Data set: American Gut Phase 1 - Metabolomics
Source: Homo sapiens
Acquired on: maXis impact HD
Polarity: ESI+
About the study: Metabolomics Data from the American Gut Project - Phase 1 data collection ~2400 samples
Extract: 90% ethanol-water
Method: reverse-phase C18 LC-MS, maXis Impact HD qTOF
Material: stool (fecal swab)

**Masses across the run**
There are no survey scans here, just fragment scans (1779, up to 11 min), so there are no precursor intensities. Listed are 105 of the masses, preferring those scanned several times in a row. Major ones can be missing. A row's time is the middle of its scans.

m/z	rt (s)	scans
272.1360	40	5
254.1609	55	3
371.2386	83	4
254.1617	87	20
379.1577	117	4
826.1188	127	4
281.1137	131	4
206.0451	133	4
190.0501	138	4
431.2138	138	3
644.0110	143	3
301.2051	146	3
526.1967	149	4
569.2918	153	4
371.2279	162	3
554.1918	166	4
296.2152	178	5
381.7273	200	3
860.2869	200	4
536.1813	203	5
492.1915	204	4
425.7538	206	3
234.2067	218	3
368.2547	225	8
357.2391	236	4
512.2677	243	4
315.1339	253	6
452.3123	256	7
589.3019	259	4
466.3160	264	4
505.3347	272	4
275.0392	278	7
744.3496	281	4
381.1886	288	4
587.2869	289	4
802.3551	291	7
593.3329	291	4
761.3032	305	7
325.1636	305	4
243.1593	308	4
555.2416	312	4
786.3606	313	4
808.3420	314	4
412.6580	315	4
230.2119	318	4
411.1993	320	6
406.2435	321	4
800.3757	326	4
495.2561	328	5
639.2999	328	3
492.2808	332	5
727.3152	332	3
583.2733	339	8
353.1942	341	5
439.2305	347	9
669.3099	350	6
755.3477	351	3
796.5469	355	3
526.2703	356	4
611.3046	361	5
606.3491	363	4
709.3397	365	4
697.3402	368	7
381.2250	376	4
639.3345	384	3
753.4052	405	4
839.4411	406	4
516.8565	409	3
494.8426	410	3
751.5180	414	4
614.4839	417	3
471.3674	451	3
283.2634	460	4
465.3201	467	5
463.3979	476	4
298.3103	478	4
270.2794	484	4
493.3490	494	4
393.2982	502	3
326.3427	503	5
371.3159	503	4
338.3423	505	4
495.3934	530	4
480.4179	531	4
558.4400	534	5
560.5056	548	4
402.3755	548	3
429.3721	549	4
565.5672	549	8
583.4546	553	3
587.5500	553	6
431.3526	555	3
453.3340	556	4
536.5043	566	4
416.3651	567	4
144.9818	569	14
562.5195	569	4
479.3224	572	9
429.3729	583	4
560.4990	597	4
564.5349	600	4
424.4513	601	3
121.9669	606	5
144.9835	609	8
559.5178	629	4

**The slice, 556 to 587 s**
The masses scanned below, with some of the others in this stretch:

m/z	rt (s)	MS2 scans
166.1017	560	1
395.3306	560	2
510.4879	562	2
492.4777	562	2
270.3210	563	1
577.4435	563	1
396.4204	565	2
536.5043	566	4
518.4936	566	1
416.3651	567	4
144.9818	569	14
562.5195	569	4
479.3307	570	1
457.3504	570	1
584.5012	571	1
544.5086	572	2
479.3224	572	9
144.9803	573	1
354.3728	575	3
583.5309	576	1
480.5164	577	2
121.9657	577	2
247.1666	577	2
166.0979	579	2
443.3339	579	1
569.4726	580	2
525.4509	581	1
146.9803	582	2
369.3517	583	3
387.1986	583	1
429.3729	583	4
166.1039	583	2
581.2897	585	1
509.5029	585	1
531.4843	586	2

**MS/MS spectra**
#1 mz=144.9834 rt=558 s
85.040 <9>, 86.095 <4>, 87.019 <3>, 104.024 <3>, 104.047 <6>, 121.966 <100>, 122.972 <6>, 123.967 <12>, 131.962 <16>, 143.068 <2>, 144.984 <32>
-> Best ion formula, uncertain: C5H2N2NaS+. This scan alone may not settle the call. Some main peaks are unassigned, so the spectrum may be mixed.

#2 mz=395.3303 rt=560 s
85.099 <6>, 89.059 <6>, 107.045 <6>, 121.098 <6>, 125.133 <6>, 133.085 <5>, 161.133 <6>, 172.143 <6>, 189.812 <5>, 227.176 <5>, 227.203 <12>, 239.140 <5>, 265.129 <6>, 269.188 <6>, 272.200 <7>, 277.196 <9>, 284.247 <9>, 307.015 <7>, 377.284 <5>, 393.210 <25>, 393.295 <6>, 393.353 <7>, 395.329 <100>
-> Low-mass fragments fit 172.143 C8H18N3O+, 161.133 C12H17+, 125.133 C9H17+, 89.059 C4H9O2+. Possible markers: 89.059 (polyethylene glycol unit).

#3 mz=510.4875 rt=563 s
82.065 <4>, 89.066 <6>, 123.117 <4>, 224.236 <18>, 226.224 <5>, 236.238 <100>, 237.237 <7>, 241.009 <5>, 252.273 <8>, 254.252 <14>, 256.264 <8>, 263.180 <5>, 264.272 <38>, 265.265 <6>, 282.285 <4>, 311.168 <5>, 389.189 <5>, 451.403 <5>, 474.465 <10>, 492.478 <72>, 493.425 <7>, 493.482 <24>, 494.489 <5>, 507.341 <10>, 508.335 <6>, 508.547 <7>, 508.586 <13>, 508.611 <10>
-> Tentatively the lipid Cer 32:1;O2 (C32H63NO3, [M+H]+). This scan alone may not settle the call.
Peak formulas, by exact mass: 82.065 = C5H8N+ | 123.117 = C9H15+ | 224.236 = C15H30N+ | 236.238 = C16H30N+ | 256.264 = C16H34NO+ | 474.465 = C32H60NO+ loss of 2 H2O | 492.478 = C32H62NO2+ loss of H2O

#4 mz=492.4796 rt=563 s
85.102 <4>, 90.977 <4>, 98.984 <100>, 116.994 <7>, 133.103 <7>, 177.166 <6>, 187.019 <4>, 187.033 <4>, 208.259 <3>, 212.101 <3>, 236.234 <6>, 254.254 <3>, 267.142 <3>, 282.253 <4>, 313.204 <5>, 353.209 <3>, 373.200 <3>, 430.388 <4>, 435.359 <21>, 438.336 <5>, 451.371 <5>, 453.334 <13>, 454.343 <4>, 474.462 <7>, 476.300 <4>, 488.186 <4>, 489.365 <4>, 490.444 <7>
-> Composition C32H62NO2+; not identified further. This scan alone may not settle the call. Some main peaks are unassigned, so the spectrum may be mixed.

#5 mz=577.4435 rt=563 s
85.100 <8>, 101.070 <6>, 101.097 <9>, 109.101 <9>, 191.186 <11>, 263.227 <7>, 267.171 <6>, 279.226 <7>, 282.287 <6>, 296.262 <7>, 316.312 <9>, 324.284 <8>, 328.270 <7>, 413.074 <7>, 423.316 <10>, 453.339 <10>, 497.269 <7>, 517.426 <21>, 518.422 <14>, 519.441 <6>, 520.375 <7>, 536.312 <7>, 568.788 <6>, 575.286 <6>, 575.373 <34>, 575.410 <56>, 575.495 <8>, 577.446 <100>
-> Best ion formula, uncertain: C35H61O6+. This scan alone may not settle the call.

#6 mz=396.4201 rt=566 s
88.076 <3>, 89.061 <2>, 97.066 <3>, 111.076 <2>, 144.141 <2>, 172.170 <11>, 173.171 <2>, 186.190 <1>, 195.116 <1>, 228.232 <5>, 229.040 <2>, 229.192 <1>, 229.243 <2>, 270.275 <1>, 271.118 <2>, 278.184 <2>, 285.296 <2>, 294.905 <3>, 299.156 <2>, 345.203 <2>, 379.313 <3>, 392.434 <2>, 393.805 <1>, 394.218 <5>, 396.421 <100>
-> Best ion formula, uncertain: C26H54NO+.

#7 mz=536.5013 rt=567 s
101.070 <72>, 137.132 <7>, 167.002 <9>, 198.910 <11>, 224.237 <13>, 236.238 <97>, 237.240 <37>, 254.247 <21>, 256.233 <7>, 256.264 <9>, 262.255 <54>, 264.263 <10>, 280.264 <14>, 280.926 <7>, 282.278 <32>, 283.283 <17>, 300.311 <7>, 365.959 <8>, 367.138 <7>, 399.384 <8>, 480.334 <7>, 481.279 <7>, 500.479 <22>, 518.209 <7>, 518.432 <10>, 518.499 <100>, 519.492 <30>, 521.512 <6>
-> Composition C34H66NO3+; not identified further. This scan alone may not settle the call.

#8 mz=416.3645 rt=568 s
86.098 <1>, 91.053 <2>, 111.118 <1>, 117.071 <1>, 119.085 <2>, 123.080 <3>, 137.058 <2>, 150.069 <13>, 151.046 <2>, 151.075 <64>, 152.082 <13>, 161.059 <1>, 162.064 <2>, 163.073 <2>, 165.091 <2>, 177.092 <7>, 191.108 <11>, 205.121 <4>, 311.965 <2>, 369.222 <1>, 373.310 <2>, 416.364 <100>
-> Formula candidates: C26H46N3O+ 0.18.

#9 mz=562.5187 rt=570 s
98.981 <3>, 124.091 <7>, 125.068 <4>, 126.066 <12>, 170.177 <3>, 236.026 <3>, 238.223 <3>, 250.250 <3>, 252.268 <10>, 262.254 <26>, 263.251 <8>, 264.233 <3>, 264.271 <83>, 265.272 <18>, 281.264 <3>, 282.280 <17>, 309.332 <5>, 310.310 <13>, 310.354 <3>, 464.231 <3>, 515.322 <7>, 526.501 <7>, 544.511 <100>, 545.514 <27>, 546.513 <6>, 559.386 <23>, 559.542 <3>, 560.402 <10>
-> Level 3: Cer 36:3;O2 | C36H67NO3 | [M+H]+. Sum composition; the individual chains are not resolved.
Peak formulas, by exact mass: 252.268 = C17H34N+ | 262.254 = C18H32N+ | 282.280 = C18H36NO+ | 310.310 = C20H40NO+ | 526.501 = C36H64NO+ loss of 2 H2O | 544.511 = C36H66NO2+ loss of H2O

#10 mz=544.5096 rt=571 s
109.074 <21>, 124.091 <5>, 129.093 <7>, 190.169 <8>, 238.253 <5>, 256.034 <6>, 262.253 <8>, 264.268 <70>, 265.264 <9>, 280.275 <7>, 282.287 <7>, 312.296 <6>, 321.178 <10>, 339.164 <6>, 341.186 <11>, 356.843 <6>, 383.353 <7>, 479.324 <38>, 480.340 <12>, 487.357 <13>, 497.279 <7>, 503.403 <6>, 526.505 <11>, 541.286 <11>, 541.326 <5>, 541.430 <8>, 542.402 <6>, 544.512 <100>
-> Best ion formula, uncertain: C36H66NO2+.

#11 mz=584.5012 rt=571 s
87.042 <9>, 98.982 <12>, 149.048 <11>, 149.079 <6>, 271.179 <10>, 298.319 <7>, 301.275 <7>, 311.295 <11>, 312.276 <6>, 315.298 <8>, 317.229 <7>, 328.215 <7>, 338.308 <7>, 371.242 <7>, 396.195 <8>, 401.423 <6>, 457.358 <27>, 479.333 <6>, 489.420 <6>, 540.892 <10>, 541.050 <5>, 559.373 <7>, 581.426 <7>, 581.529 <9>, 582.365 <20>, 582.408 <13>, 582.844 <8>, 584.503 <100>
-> Elutes with scan 9, and the two masses fit one molecule, C36H67NO3, as [M+H]+ there and [M+Na]+ here. That would make the ion C36H67NNaO3+.

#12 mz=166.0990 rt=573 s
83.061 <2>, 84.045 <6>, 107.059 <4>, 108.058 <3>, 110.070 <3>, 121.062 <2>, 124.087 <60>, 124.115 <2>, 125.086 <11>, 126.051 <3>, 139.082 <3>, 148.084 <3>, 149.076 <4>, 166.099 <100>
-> Neutral losses: C2H2O to 124.087. Low-mass fragments fit 84.045 C4H6NO+.

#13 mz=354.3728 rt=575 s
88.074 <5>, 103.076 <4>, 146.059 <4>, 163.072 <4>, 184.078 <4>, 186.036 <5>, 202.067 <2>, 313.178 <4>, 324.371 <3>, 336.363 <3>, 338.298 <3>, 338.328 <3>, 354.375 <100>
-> Best ion formula, uncertain: C23H48NO+. This scan alone may not settle the call.

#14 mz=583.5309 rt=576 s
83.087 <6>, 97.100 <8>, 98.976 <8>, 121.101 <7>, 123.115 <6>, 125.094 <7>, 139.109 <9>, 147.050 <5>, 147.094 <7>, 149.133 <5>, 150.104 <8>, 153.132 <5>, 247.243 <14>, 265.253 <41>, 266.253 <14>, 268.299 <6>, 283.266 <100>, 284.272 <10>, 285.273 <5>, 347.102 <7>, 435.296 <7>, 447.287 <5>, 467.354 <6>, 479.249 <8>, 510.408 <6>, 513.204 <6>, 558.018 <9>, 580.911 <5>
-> Composition C36H71O5+; not identified further.

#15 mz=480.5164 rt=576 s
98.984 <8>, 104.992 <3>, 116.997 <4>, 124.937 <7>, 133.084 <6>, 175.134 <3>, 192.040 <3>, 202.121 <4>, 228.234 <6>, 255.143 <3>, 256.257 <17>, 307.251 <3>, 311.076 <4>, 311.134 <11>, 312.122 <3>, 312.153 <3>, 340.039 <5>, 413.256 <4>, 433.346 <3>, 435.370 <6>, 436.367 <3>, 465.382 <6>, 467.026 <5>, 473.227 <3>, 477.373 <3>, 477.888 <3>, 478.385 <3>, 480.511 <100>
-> Best ion formula, uncertain: C32H66NO+. This scan alone may not settle the call.

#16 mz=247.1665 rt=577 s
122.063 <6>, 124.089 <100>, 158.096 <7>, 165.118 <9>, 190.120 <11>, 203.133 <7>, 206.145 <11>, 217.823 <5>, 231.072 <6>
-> Best ion formula, uncertain: C12H19N6+. This scan alone may not settle the call. Some main peaks are unassigned, so the spectrum may be mixed.

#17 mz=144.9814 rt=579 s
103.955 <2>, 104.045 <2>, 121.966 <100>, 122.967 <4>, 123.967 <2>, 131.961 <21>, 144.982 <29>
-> Likely inorganic or metal-containing ion.

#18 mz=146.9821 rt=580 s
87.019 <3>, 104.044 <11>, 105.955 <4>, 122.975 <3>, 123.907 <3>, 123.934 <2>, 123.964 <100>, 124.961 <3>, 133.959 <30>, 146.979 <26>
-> Likely inorganic or metal-containing ion.

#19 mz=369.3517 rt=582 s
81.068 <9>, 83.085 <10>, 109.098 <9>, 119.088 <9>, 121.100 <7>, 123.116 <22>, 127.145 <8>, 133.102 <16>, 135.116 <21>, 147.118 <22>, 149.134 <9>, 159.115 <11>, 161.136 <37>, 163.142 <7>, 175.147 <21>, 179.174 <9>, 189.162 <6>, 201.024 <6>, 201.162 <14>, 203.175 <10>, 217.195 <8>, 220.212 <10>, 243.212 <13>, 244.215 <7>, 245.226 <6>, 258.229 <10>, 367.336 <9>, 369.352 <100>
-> Composition C27H45+; not identified further. This scan alone may not settle the call.

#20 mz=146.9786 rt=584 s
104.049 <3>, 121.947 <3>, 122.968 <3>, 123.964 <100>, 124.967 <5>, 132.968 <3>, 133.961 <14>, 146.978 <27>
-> Likely inorganic or metal-containing ion.

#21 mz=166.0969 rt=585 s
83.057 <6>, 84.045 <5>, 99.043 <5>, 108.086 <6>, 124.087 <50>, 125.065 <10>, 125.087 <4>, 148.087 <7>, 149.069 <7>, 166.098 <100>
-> Likely formula C8H11N3O ([M+H]+, ion C8H12N3O+).
Candidates for C8H11N3O [M+H]+, with the chance of each: CC(=O)Nc1ccc(C)c(N)n1 (in silico) 0.08 | CC(=O)Nc1cc(C)cc(N)n1 (in silico) 0.04 | CC(=O)Nc1nc(N)ccc1C (in silico) 0.03 | something else 0.85
Peak formulas, by exact mass: 84.045 = C4H6NO+ loss of C4H6N2 | 124.087 = C6H10N3+ loss of C2H2O | 148.087 = C8H10N3+ loss of H2O | 166.098 = C8H12N3O+ (precursor)

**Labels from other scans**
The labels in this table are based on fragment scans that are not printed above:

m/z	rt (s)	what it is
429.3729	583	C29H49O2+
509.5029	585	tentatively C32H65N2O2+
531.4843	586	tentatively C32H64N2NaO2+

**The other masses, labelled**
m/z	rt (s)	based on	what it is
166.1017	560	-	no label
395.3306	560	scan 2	no label
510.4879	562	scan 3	tentatively Cer 32:1;O2, C32H63NO3 [M+H]+
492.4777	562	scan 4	probably C32H62NO2+ (the spectrum may be mixed)
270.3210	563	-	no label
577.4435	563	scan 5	tentatively C35H61O6+
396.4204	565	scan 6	tentatively C26H54NO+
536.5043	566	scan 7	probably C34H66NO3+
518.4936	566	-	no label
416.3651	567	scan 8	no label
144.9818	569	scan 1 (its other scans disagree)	tentatively C5H2N2NaS+ (the spectrum may be mixed)
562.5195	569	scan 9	Cer 36:3;O2, C36H67NO3 [M+H]+
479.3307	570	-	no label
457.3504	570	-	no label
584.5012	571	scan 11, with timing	probably [M+Na]+ of the molecule that gives 562.5195 (Cer 36:3;O2)
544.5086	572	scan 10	tentatively C36H66NO2+
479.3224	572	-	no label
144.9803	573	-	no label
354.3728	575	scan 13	tentatively C23H48NO+
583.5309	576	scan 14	probably C36H71O5+
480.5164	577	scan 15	tentatively C32H66NO+
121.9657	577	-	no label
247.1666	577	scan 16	tentatively C12H19N6+ (the spectrum may be mixed)
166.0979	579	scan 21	probably C8H11N3O [M+H]+
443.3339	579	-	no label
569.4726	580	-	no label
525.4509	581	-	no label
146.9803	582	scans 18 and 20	probably an inorganic or metal-containing ion
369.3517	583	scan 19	probably C27H45+
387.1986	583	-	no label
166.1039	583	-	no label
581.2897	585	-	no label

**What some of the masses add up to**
- At 569 s, 2 masses probably come from one molecule, Cer 36:3;O2 (C36H67NO3): 562.5195 [M+H]+ and 584.5012 [M+Na]+.